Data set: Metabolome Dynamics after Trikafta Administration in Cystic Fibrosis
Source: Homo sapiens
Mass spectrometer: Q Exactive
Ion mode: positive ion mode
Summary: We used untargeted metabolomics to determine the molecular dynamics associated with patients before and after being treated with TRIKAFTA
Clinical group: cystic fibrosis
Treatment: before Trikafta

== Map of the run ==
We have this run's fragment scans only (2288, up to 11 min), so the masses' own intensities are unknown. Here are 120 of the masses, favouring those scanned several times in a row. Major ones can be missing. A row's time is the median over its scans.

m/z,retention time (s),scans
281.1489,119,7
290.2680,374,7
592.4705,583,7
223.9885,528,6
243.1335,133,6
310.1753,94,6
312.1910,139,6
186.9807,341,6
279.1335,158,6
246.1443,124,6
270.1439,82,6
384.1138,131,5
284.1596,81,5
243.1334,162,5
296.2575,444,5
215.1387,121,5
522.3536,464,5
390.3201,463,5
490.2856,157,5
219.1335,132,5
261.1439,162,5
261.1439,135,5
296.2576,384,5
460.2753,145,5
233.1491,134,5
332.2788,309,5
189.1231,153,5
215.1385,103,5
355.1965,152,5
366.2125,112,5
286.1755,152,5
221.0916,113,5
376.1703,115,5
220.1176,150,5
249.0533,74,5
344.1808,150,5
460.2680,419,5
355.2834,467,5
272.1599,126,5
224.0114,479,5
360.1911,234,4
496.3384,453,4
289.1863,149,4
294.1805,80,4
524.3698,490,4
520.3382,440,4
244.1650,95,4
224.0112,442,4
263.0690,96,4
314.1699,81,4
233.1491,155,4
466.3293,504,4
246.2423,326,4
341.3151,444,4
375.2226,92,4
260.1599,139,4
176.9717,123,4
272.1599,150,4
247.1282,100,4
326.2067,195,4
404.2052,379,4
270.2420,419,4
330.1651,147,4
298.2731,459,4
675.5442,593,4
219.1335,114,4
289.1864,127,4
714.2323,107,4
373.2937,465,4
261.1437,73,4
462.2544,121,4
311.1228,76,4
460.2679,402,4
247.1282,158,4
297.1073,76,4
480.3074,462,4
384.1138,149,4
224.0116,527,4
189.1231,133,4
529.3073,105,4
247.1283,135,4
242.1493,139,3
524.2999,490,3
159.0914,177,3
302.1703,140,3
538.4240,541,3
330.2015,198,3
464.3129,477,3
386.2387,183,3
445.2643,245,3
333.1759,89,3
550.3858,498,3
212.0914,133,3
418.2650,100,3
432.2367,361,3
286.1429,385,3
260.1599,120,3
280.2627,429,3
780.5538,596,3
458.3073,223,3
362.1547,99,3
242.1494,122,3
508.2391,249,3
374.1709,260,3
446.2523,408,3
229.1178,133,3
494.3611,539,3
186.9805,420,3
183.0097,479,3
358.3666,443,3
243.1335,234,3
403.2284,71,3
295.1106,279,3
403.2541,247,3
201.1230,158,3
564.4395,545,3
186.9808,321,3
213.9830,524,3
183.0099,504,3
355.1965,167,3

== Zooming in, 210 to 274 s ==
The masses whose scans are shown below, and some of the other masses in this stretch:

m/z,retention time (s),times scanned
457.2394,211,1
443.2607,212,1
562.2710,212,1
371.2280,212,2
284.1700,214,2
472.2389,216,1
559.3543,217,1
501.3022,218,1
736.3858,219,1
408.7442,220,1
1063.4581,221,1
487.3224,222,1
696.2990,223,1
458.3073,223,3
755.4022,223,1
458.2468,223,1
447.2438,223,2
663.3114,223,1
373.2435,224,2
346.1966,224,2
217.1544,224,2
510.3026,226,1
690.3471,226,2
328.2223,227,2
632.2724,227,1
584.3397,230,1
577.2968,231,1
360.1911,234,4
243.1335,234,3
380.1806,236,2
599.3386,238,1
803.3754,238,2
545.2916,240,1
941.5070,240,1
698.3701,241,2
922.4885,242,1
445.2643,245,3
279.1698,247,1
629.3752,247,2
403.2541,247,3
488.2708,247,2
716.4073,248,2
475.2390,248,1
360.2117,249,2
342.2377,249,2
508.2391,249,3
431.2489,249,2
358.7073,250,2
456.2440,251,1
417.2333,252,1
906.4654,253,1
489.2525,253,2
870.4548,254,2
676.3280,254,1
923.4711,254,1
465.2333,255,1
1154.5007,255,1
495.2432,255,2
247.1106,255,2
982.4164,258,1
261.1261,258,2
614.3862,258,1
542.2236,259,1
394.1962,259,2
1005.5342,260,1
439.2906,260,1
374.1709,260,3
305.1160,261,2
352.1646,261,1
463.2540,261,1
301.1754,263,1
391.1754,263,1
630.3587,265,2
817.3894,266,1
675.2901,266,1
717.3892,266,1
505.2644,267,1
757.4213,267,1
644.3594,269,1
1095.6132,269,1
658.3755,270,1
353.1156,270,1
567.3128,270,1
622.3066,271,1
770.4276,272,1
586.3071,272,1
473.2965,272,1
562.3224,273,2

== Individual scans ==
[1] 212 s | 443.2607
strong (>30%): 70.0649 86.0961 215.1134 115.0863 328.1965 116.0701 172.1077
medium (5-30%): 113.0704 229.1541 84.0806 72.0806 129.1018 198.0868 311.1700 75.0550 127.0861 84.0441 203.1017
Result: Best ion formula, uncertain: C19H35N6O6+.
Assigned peaks: 328.1965 C14H26N5O4+ | 311.1700 C14H23N4O4+ | 229.1541 C11H21N2O3+ | 215.1134 C8H15N4O3+ | 203.1017 C8H15N2O4+ | 198.0868 C8H12N3O3+ | 172.1077 C7H14N3O2+ | 129.1018 C6H13N2O+ | 127.0861 C6H11N2O+ | 116.0701 C5H10NO2+ | 115.0863 C5H11N2O+ | 113.0704 C5H9N2O+ | 86.0961 C5H12N+ | 84.0806 C5H10N+ | 84.0441 C4H6NO+ | 75.0550 C2H7N2O+ | 72.0806 C4H10N+ | 70.0649 C4H8N+

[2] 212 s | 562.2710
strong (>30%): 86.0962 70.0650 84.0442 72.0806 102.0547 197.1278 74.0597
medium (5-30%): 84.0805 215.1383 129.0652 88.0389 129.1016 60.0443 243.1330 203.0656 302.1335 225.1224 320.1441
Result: C23H40N5O11+; most likely C23H39N5O11 as [M+H]+. No structure assigned.
Assigned peaks: 320.1441 C12H22N3O7+ | 302.1335 C12H20N3O6+ | 243.1330 C11H19N2O4+ | 225.1224 C11H17N2O3+ | 215.1383 C10H19N2O3+ | 203.0656 C7H11N2O5+ | 197.1278 C10H17N2O2+ | 129.1016 C6H13N2O+ | 129.0652 C5H9N2O2+ | 102.0547 C4H8NO2+ | 88.0389 C3H6NO2+ | 86.0962 C5H12N+ | 84.0805 C5H10N+ | 84.0442 C4H6NO+ | 74.0597 C3H8NO+ | 72.0806 C4H10N+ | 70.0650 C4H8N+ | 60.0443 C2H6NO+

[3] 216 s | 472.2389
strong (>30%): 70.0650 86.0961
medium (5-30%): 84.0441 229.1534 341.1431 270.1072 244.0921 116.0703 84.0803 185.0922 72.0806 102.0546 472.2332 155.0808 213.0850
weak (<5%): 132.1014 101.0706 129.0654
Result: Best ion formula, uncertain: C20H34N5O8+. This ion alone may not settle the call.
Assigned peaks: 472.2332 precursor | 341.1431 C14H21N4O6+ | 270.1072 C11H16N3O5+ | 244.0921 C9H14N3O5+ | 229.1534 C11H21N2O3+ | 185.0922 C8H13N2O3+ | 155.0808 C7H11N2O2+ | 132.1014 C6H14NO2+ | 129.0654 C5H9N2O2+ | 116.0703 C5H10NO2+ | 102.0546 C4H8NO2+ | 101.0706 C4H9N2O+ | 86.0961 C5H12N+ | 84.0803 C5H10N+ | 84.0441 C4H6NO+ | 72.0806 C4H10N+ | 70.0650 C4H8N+

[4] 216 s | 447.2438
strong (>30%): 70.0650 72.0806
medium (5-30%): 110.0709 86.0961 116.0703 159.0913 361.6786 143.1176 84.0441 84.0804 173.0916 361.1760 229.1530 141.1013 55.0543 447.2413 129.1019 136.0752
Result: C19H35N4O8+; most likely C19H34N4O8 as [M+H]+. No structure assigned. This scan alone may not settle the call.
Assigned peaks: 447.2413 precursor | 229.1530 C11H21N2O3+ | 173.0916 C7H13N2O3+ | 159.0913 C10H11N2+ | 143.1176 C7H15N2O+ | 141.1013 C7H13N2O+ | 136.0752 C8H10NO+ | 129.1019 C6H13N2O+ | 116.0703 C5H10NO2+ | 110.0709 C5H8N3+ | 86.0961 C5H12N+ | 84.0804 C5H10N+ | 84.0441 C4H6NO+ | 72.0806 C4H10N+ | 70.0650 C4H8N+ | 55.0543 C4H7+

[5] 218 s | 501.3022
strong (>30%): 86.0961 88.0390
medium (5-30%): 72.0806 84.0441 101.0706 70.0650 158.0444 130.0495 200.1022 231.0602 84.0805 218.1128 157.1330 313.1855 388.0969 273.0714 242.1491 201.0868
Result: C22H41N6O7+; most likely C22H40N6O7 as [M+H]+. No structure assigned.
Assigned peaks: 313.1855 C14H25N4O4+ | 242.1491 C11H20N3O3+ | 231.0602 C8H11N2O6+ | 218.1128 C8H16N3O4+ | 200.1022 C8H14N3O3+ | 158.0444 C6H8NO4+ | 157.1330 C8H17N2O+ | 130.0495 C5H8NO3+ | 101.0706 C4H9N2O+ | 88.0390 C3H6NO2+ | 86.0961 C5H12N+ | 84.0805 C5H10N+ | 84.0441 C4H6NO+ | 72.0806 C4H10N+ | 70.0650 C4H8N+
Ranked candidates for C22H40N6O7 [M+H]+: CCC(C)C(NC(=O)C(C)N)C(=O)NC(CCC(N)=O)C(=O)NC(C)C(=O)NC(C(=O)O)C(C)C: 0.16 | CC(C)CC(NC(=O)C(C)N)C(=O)NC(CCC(N)=O)C(=O)NC(C)C(=O)NC(C(=O)O)C(C)C (in silico): 0.06 | other: 0.78

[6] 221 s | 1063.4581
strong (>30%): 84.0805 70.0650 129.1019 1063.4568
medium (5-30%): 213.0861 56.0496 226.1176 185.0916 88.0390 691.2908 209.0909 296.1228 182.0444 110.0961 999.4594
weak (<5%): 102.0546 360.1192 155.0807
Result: By mass alone: 129.1019 C6H13N2O+, 110.0961 C7H12N+, 88.0390 C3H6NO2+, 84.0805 C5H10N+, 70.0650 C4H8N+, 56.0496 C3H6N+. Commonly read as 84.0805 (lysine or pipecolate immonium), 70.0650 (proline immonium), though other structures fit. No confident formula. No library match.

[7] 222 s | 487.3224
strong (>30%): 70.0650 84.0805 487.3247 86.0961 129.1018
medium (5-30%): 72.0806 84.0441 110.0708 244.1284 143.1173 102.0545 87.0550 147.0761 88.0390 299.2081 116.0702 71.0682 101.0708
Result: Best ion formula, uncertain: C22H43N6O6+.
Assigned peaks: 487.3247 precursor | 244.1284 C10H18N3O4+ | 147.0761 C5H11N2O3+ | 143.1173 C7H15N2O+ | 129.1018 C6H13N2O+ | 116.0702 C5H10NO2+ | 110.0708 C5H8N3+ | 102.0545 C4H8NO2+ | 101.0708 C4H9N2O+ | 88.0390 C3H6NO2+ | 87.0550 C3H7N2O+ | 86.0961 C5H12N+ | 84.0805 C5H10N+ | 84.0441 C4H6NO+ | 72.0806 C4H10N+ | 70.0650 C4H8N+

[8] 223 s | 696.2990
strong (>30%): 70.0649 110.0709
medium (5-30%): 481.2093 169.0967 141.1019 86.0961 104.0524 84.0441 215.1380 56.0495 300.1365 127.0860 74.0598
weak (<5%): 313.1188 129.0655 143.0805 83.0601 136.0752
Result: C30H46N7O10S+; most likely C30H45N7O10S as [M+H]+. No structure assigned.
Assigned peaks: 215.1380 C10H19N2O3+ | 169.0967 C8H13N2O2+ | 143.0805 C6H11N2O2+ | 141.1019 C7H13N2O+ | 129.0655 C5H9N2O2+ | 127.0860 C6H11N2O+ | 110.0709 C5H8N3+ | 104.0524 C4H10NS+ | 86.0961 C5H12N+ | 84.0441 C4H6NO+ | 83.0601 C4H7N2+ | 74.0598 C3H8NO+ | 70.0649 C4H8N+ | 56.0495 C3H6N+

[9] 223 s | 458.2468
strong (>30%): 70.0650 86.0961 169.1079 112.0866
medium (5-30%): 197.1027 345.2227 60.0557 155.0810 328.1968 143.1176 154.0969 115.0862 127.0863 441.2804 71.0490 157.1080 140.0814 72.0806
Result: By mass alone: 169.1079 C7H13N4O+, 157.1080 C6H13N4O+, 155.0810 C7H11N2O2+, 154.0969 C7H12N3O+, 143.1176 C7H15N2O+, 140.0814 C6H10N3O+, 127.0863 C6H11N2O+, 115.0862 C5H11N2O+, 112.0866 C5H10N3+, 86.0961 C5H12N+, 72.0806 C4H10N+, 71.0490 C4H7O+, 70.0650 C4H8N+. Commonly read as 86.0961 (leucine or isoleucine immonium), 70.0650 (proline immonium), though other structures fit. No confident formula. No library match.

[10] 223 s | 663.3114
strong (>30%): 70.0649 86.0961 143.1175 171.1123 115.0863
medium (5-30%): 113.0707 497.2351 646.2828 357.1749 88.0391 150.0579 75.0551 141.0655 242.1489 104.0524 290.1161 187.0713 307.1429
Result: Neutral losses: NH3 to 646.2828. By mass alone: 171.1123 C8H15N2O2+, 143.1175 C7H15N2O+, 141.0655 C6H9N2O2+, 115.0863 C5H11N2O+, 113.0707 C5H9N2O+, 88.0391 C3H6NO2+, 86.0961 C5H12N+, 75.0551 C2H7N2O+, 70.0649 C4H8N+. Commonly read as 86.0961 (leucine or isoleucine immonium), 70.0649 (proline immonium), though other structures fit. Formula candidates: C34H51N2O7S2+ 0.21. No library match.

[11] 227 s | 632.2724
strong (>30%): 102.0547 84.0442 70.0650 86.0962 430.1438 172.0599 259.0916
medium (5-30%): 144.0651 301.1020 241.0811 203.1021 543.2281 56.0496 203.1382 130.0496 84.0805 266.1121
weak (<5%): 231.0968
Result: By mass alone: 144.0651 C6H10NO3+, 130.0496 C5H8NO3+, 102.0547 C4H8NO2+, 86.0962 C5H12N+, 84.0805 C5H10N+, 84.0442 C4H6NO+, 70.0650 C4H8N+, 56.0496 C3H6N+. Commonly read as 86.0962 (leucine or isoleucine immonium), 84.0442 (glutamate or glutamine fragment), 70.0650 (proline immonium), though other structures fit. No confident formula. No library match.

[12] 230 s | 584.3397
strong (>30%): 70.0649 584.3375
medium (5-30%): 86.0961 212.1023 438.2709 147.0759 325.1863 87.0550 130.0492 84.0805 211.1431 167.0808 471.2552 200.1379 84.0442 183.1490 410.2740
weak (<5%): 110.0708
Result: By mass alone: 147.0759 C5H11N2O3+, 130.0492 C5H8NO3+, 87.0550 C3H7N2O+, 86.0961 C5H12N+, 84.0805 C5H10N+, 84.0442 C4H6NO+, 70.0649 C4H8N+. Commonly read as 86.0961 (leucine or isoleucine immonium), 70.0649 (proline immonium), though other structures fit. No confident formula. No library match.

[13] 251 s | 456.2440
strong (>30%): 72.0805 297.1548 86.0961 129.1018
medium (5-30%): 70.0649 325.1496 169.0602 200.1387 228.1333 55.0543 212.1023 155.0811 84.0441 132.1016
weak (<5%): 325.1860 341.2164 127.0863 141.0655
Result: C20H34N5O7+; most likely C20H33N5O7 as [M+H]+. No structure assigned.
Assigned peaks: 325.1860 C15H25N4O4+ | 325.1496 C14H21N4O5+ | 297.1548 C13H21N4O4+ | 228.1333 C10H18N3O3+ | 212.1023 C9H14N3O3+ | 200.1387 C9H18N3O2+ | 169.0602 C7H9N2O3+ | 155.0811 C7H11N2O2+ | 132.1016 C6H14NO2+ | 129.1018 C6H13N2O+ | 86.0961 C5H12N+ | 84.0441 C4H6NO+ | 72.0805 C4H10N+ | 70.0649 C4H8N+ | 55.0543 C4H7+

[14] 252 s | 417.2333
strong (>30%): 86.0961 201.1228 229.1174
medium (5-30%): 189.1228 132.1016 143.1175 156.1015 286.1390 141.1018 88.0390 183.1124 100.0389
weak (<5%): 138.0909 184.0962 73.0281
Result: C18H33N4O7+; most likely C18H32N4O7 as [M+H]+. No structure assigned.
Assigned peaks: 286.1390 C12H20N3O5+ | 229.1174 C10H17N2O4+ | 201.1228 C9H17N2O3+ | 189.1228 C8H17N2O3+ | 183.1124 C9H15N2O2+ | 156.1015 C8H14NO2+ | 143.1175 C7H15N2O+ | 141.1018 C7H13N2O+ | 138.0909 C8H12NO+ | 132.1016 C6H14NO2+ | 100.0389 C4H6NO2+ | 88.0390 C3H6NO2+ | 86.0961 C5H12N+

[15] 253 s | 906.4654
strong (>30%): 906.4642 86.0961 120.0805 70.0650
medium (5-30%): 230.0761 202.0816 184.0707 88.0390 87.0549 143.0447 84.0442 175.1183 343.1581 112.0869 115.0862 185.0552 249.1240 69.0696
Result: C40H64N11O13+; most likely C40H63N11O13 as [M+H]+. No structure assigned. Class: Polypeptides.
Assigned peaks: 906.4642 precursor | 230.0761 C8H12N3O5+ | 202.0816 C7H12N3O4+ | 185.0552 C7H9N2O4+ | 184.0707 C7H10N3O3+ | 175.1183 C6H15N4O2+ | 143.0447 C5H7N2O3+ | 120.0805 C8H10N+ | 115.0862 C5H11N2O+ | 112.0869 C5H10N3+ | 88.0390 C3H6NO2+ | 87.0549 C3H7N2O+ | 86.0961 C5H12N+ | 84.0442 C4H6NO+ | 70.0650 C4H8N+ | 69.0696 C5H9+

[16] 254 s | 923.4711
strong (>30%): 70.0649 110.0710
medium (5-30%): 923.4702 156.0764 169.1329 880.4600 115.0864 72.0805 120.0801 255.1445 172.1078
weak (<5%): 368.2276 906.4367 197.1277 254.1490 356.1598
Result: C43H63N12O11+; most likely C43H62N12O11 as [M+H]+. No structure assigned.
Assigned peaks: 923.4702 precursor | 255.1445 C11H19N4O3+ | 172.1078 C7H14N3O2+ | 169.1329 C9H17N2O+ | 156.0764 C6H10N3O2+ | 120.0801 C8H10N+ | 115.0864 C5H11N2O+ | 110.0710 C5H8N3+ | 72.0805 C4H10N+ | 70.0649 C4H8N+

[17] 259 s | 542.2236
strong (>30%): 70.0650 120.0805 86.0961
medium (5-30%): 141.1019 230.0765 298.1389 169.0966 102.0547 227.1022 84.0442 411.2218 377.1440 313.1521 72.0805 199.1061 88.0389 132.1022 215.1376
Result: Best ion formula, uncertain: C26H32N5O8+.
Assigned peaks: 377.1440 C17H21N4O6+ | 298.1389 C13H20N3O5+ | 230.0765 C8H12N3O5+ | 227.1022 C10H15N2O4+ | 215.1376 C10H19N2O3+ | 169.0966 C8H13N2O2+ | 141.1019 C7H13N2O+ | 132.1022 C6H14NO2+ | 120.0805 C8H10N+ | 102.0547 C4H8NO2+ | 88.0389 C3H6NO2+ | 86.0961 C5H12N+ | 84.0442 C4H6NO+ | 72.0805 C4H10N+ | 70.0650 C4H8N+

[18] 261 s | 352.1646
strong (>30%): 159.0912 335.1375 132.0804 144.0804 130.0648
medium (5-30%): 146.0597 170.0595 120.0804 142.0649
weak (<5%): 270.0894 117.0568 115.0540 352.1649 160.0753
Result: Putatively Trp-Phe (C20H21N3O3, [M+H]+): NC(Cc1c[nH]c2ccccc12)C(=O)NC(Cc1ccccc1)C(=O)O.
Assigned peaks: 352.1649 precursor | 335.1375 C20H19N2O3+ | 170.0595 C11H8NO+ | 160.0753 C10H10NO+ | 159.0912 C10H11N2+ tryptophan immonium | 146.0597 C9H8NO+ | 144.0804 C10H10N+ | 142.0649 C10H8N+ | 132.0804 C9H10N+ (piece *Cc1c[nH]c2ccccc12) | 130.0648 C9H8N+ indolylmethyl (quinolinium) | 120.0804 C8H10N+ phenylalanine immonium

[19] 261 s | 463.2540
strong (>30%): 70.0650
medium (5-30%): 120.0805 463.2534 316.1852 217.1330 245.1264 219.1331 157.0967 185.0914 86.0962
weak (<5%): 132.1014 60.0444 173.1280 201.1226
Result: C23H35N4O6+; most likely C23H34N4O6 as [M+H]+. No structure assigned.
Assigned peaks: 463.2534 precursor | 316.1852 C14H26N3O5+ | 219.1331 C9H19N2O4+ | 217.1330 C13H17N2O+ | 185.0914 C8H13N2O3+ | 157.0967 C7H13N2O2+ | 132.1014 C6H14NO2+ | 120.0805 C8H10N+ | 86.0962 C5H12N+ | 70.0650 C4H8N+ | 60.0444 C2H6NO+
Ranked candidates for C23H34N4O6 [M+H]+: CC(C)CC(NC(=O)C(CO)NC(=O)C1CCCN1C(=O)C(N)Cc1ccccc1)C(=O)O (in silico): 0.19 | CCC(C)C(NC(=O)C(CO)NC(=O)C1CCCN1C(=O)C(N)Cc1ccccc1)C(=O)O (in silico): 0.04 | other: 0.77

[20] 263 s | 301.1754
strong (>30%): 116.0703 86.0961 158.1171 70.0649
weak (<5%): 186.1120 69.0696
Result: C14H25N2O5+; most likely C14H24N2O5 as [M+H]+. No structure assigned. Class: Carboxylic acids and derivatives.
Assigned peaks: 186.1120 C9H16NO3+ | 158.1171 C8H16NO2+ | 116.0703 C5H10NO2+ | 86.0961 C5H12N+ | 70.0649 C4H8N+
Ranked candidates for C14H24N2O5 [M+H]+: CCC(C)C(NC(=O)C(C)O)C(=O)N1CCCC1C(=O)O (in silico): 0.14 | other: 0.86

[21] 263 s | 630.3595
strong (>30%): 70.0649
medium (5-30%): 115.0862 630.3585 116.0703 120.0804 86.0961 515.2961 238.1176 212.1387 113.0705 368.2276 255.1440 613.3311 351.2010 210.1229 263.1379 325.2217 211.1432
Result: C31H48N7O7+; most likely C31H47N7O7 as [M+H]+. No structure assigned.
Assigned peaks: 630.3585 precursor | 613.3311 C31H45N6O7+ | 515.2961 C26H39N6O5+ | 368.2276 C17H30N5O4+ | 351.2010 C17H27N4O4+ | 263.1379 C14H19N2O3+ | 238.1176 C11H16N3O3+ | 212.1387 C10H18N3O2+ | 211.1432 C11H19N2O2+ | 210.1229 C10H16N3O2+ | 120.0804 C8H10N+ | 116.0703 C5H10NO2+ | 115.0862 C5H11N2O+ | 113.0705 C5H9N2O+ | 86.0961 C5H12N+ | 70.0649 C4H8N+

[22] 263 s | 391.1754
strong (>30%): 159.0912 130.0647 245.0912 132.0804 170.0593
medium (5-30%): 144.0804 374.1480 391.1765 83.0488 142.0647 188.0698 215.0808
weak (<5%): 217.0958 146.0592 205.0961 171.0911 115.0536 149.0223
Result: Level 2: H-trp-trp-oh | C22H22N4O3 | [M+H]+ | NC(Cc1c[nH]c2ccccc12)C(=O)NC(Cc1c[nH]c2ccccc12)C(=O)O.
Assigned peaks: 391.1765 precursor | 374.1480 C22H20N3O3+ | 245.0912 C13H13N2O3+ | 217.0958 C12H13N2O2+ | 215.0808 C12H11N2O2+ | 205.0961 C11H13N2O2+ (piece *NC(Cc1c[nH]c2ccccc12)C(=O)O) | 188.0698 C11H10NO2+ (piece *C(Cc1c[nH]c2ccccc12)C(=O)O) | 171.0911 C11H11N2+ | 170.0593 C11H8NO+ | 159.0912 C10H11N2+ tryptophan immonium | 146.0592 C9H8NO+ | 144.0804 C10H10N+ | 142.0647 C10H8N+ | 132.0804 C9H10N+ (piece *Cc1c[nH]c2ccccc12) | 130.0647 C9H8N+ indolylmethyl (quinolinium) | 115.0536 C9H7+

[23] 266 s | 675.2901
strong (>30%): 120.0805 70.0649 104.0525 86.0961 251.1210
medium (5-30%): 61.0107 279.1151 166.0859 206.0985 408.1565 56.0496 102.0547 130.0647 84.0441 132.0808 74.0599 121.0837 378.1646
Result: By mass alone: 132.0808 C9H10N+, 130.0647 C9H8N+, 120.0805 C8H10N+, 102.0547 C4H8NO2+, 86.0961 C5H12N+, 84.0441 C4H6NO+, 74.0599 C3H8NO+, 70.0649 C4H8N+, 56.0496 C3H6N+. Commonly read as 130.0647 (indole methylene), 120.0805 (phenylalanine immonium), 86.0961 (leucine or isoleucine immonium), though other structures fit. No confident formula. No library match.

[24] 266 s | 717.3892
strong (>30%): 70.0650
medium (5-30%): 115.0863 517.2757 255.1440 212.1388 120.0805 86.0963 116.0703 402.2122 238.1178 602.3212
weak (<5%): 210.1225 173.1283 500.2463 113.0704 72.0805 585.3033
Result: C34H53N8O9+; most likely C34H52N8O9 as [M+H]+. No structure assigned. Class: Polypeptides.
Assigned peaks: 517.2757 C25H37N6O6+ | 238.1178 C11H16N3O3+ | 212.1388 C10H18N3O2+ | 210.1225 C10H16N3O2+ | 120.0805 C8H10N+ | 116.0703 C5H10NO2+ | 115.0863 C5H11N2O+ | 86.0963 C5H12N+ | 70.0650 C4H8N+

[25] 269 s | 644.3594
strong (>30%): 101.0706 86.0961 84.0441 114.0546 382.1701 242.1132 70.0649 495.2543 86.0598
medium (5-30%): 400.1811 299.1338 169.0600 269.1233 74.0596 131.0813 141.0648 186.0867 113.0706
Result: C28H50N7O10+; most likely C28H49N7O10 as [M+H]+. No structure assigned.
Assigned peaks: 495.2543 C22H35N6O7+ | 400.1811 C16H26N5O7+ | 186.0867 C7H12N3O3+ | 169.0600 C7H9N2O3+ | 141.0648 C6H9N2O2+ | 131.0813 C5H11N2O2+ | 114.0546 C5H8NO2+ | 113.0706 C5H9N2O+ | 101.0706 C4H9N2O+ | 86.0961 C5H12N+ | 86.0598 C4H8NO+ | 84.0441 C4H6NO+ | 74.0596 C3H8NO+ | 70.0649 C4H8N+

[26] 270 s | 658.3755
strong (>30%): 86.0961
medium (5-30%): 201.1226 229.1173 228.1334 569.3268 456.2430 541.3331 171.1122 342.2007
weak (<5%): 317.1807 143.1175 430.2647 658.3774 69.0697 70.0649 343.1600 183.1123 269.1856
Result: C29H52N7O10+; most likely C29H51N7O10 as [M+H]+. No structure assigned. Class: Carboxylic acids and derivatives.
Assigned peaks: 658.3774 precursor | 569.3268 C26H45N6O8+ | 541.3331 C25H45N6O7+ | 456.2430 C20H34N5O7+ | 342.2007 C16H28N3O5+ | 317.1807 C13H25N4O5+ | 229.1173 C10H17N2O4+ | 228.1334 C10H18N3O3+ | 201.1226 C9H17N2O3+ | 171.1122 C8H15N2O2+ | 143.1175 C7H15N2O+ | 86.0961 C5H12N+ | 69.0697 C5H9+

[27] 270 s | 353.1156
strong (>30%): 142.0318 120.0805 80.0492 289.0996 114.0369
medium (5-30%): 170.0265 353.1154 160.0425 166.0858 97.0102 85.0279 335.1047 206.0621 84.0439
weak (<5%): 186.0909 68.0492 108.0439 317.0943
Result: Ion formula C16H21N2O5S+; adduct and structure open.
Assigned peaks: 353.1154 precursor | 335.1047 C16H19N2O4S+ | 289.0996 C15H17N2O2S+ | 206.0621 C11H12NOS+ | 186.0909 C12H12NO+ | 170.0265 C7H8NO2S+ | 166.0858 C9H12NO2+ | 160.0425 C6H10NO2S+ | 142.0318 C6H8NOS+ | 120.0805 C8H10N+ | 114.0369 C5H8NS+ | 108.0439 C6H6NO+ | 97.0102 C5H5S+ | 85.0279 C4H5O2+ | 84.0439 C4H6NO+ | 80.0492 C5H6N+ | 68.0492 C4H6N+
Ranked candidates for C16H22N2O6S [M+H-H2O]+: O=C(O)CCC(O)NC(CS)C(=O)NC(Cc1ccccc1)C(=O)O (in silico): 0.13 | other: 0.87

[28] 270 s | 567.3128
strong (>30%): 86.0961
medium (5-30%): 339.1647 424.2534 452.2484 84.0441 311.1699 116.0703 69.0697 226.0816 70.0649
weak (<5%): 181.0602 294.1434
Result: C26H43N6O8+; most likely C26H42N6O8 as [M+H]+. No structure assigned.
Assigned peaks: 452.2484 C21H34N5O6+ | 424.2534 C20H34N5O5+ | 339.1647 C15H23N4O5+ | 226.0816 C9H12N3O4+ | 116.0703 C5H10NO2+ | 86.0961 C5H12N+ | 84.0441 C4H6NO+ | 70.0649 C4H8N+ | 69.0697 C5H9+
Ranked candidates for C26H42N6O8 [M+H]+: CCC(C)C(NC(=O)C(CC(N)=O)NC(=O)C1CCC(=O)N1)C(=O)NC(C(=O)N1CCCC1C(=O)O)C(C)CC (in silico): 0.14 | other: 0.86

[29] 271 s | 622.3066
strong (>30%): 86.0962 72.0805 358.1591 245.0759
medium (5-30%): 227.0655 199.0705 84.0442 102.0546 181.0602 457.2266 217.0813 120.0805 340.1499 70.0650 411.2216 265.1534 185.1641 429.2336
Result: C29H44N5O10+; most likely C29H43N5O10 as [M+H]+. No structure assigned.
Assigned peaks: 457.2266 C20H33N4O8+ | 429.2336 C19H33N4O7+ | 358.1591 C15H24N3O7+ | 340.1499 C15H22N3O6+ | 265.1534 C14H21N2O3+ | 245.0759 C9H13N2O6+ | 227.0655 C9H11N2O5+ | 217.0813 C8H13N2O5+ | 199.0705 C8H11N2O4+ | 185.1641 C10H21N2O+ | 181.0602 C8H9N2O3+ | 120.0805 C8H10N+ | 102.0546 C4H8NO2+ | 86.0962 C5H12N+ | 84.0442 C4H6NO+ | 72.0805 C4H10N+ | 70.0650 C4H8N+
Ranked candidates for C29H43N5O10 [M+H]+: CC(C)CC(NC(=O)C(CC(=O)O)NC(=O)C(N)CCC(=O)O)C(=O)NC(C(=O)NC(Cc1ccccc1)C(=O)O)C(C)C (in silico): 0.15 | CCC(C)C(NC(=O)C(CC(=O)O)NC(=O)C(N)CCC(=O)O)C(=O)NC(C(=O)NC(Cc1ccccc1)C(=O)O)C(C)C (in silico): 0.06 | other: 0.79

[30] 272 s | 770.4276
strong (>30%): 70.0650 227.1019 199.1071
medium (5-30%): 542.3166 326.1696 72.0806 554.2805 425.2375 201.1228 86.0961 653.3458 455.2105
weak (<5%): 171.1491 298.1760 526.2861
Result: C35H60N7O12+; most likely C35H59N7O12 as [M+H]+. No structure assigned.
Assigned peaks: 653.3458 C30H49N6O10+ | 554.2805 C25H40N5O9+ | 326.1696 C15H24N3O5+ | 227.1019 C10H15N2O4+ | 201.1228 C9H17N2O3+ | 199.1071 C9H15N2O3+ | 86.0961 C5H12N+ | 72.0806 C4H10N+ | 70.0650 C4H8N+

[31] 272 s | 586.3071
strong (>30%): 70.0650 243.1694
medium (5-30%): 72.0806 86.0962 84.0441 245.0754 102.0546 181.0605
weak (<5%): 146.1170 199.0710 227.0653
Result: Ion formula C26H44N5O10+; adduct and structure open. Class: Polypeptides.
Assigned peaks: 245.0754 C9H13N2O6+ | 243.1694 C12H23N2O3+ | 199.0710 C8H11N2O4+ | 181.0605 C8H9N2O3+ | 146.1170 C7H16NO2+ | 102.0546 C4H8NO2+ | 86.0962 C5H12N+ | 84.0441 C4H6NO+ | 72.0806 C4H10N+ | 70.0650 C4H8N+

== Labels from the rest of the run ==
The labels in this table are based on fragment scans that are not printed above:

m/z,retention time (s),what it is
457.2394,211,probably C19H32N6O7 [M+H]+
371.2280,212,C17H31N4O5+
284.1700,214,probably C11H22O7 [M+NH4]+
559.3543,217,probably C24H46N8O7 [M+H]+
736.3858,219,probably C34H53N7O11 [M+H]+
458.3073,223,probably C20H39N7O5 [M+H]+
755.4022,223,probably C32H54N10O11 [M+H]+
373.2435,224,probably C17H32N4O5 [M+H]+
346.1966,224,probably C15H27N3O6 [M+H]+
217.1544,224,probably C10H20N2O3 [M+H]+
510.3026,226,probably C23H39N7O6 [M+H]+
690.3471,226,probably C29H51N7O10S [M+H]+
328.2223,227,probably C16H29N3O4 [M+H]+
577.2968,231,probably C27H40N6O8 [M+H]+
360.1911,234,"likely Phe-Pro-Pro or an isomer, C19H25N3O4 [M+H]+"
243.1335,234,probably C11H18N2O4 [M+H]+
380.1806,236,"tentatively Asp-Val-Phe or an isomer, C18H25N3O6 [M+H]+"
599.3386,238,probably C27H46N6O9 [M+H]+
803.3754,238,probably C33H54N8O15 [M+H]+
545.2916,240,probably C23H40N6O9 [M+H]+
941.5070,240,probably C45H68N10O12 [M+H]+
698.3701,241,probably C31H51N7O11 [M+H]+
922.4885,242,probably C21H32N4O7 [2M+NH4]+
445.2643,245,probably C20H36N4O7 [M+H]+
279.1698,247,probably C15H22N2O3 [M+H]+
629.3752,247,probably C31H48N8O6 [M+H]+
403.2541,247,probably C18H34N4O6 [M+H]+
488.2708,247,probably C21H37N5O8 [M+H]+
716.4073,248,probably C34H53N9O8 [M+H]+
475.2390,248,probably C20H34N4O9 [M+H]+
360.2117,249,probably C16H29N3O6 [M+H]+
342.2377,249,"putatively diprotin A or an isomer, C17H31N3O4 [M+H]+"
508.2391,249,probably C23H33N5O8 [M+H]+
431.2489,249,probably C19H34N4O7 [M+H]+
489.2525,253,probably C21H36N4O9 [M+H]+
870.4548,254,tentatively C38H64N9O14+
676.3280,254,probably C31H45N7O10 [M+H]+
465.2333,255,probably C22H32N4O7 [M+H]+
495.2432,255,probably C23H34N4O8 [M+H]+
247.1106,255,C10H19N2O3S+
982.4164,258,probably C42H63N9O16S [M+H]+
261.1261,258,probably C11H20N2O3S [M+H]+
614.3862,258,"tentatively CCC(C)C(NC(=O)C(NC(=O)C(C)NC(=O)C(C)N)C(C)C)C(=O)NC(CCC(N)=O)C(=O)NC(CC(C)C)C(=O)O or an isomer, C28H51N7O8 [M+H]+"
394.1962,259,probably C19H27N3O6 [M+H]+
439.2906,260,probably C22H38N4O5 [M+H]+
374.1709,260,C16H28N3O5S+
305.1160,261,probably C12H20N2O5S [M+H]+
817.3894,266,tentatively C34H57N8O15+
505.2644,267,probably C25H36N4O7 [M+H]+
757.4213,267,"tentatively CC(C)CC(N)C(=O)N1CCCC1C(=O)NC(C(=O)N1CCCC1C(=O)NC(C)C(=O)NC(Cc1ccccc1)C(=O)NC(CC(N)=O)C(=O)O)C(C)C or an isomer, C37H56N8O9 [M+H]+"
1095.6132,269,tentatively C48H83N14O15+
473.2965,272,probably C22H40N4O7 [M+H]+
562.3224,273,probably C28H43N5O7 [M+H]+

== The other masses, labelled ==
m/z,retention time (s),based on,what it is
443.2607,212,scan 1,tentatively C19H35N6O6+
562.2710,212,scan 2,probably C23H39N5O11 [M+H]+
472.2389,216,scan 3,tentatively C20H34N5O8+
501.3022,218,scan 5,probably C22H40N6O7 [M+H]+
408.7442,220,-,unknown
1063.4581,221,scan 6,unknown
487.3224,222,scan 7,tentatively C22H43N6O6+
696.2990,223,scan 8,probably C30H45N7O10S [M+H]+
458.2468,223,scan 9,unknown
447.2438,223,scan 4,probably C19H34N4O8 [M+H]+
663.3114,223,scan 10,unknown
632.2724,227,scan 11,unknown
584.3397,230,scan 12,unknown
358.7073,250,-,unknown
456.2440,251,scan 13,probably C20H33N5O7 [M+H]+
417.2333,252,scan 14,probably C18H32N4O7 [M+H]+
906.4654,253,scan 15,probably C40H63N11O13 [M+H]+
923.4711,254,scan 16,probably C43H62N12O11 [M+H]+
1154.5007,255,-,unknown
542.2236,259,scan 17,tentatively C26H32N5O8+
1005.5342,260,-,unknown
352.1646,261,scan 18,"putatively Trp-Phe, C20H21N3O3 [M+H]+"
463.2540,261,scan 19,probably C23H34N4O6 [M+H]+
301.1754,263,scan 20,probably C14H24N2O5 [M+H]+
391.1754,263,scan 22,"putatively H-trp-trp-oh, C22H22N4O3 [M+H]+"
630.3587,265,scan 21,probably C31H47N7O7 [M+H]+
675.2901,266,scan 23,unknown
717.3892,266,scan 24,probably C34H52N8O9 [M+H]+
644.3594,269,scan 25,probably C28H49N7O10 [M+H]+
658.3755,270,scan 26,probably C29H51N7O10 [M+H]+
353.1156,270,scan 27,C16H21N2O5S+
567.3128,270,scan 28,probably C26H42N6O8 [M+H]+
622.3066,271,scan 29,probably C29H43N5O10 [M+H]+
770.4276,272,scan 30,probably C35H59N7O12 [M+H]+
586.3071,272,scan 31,C26H44N5O10+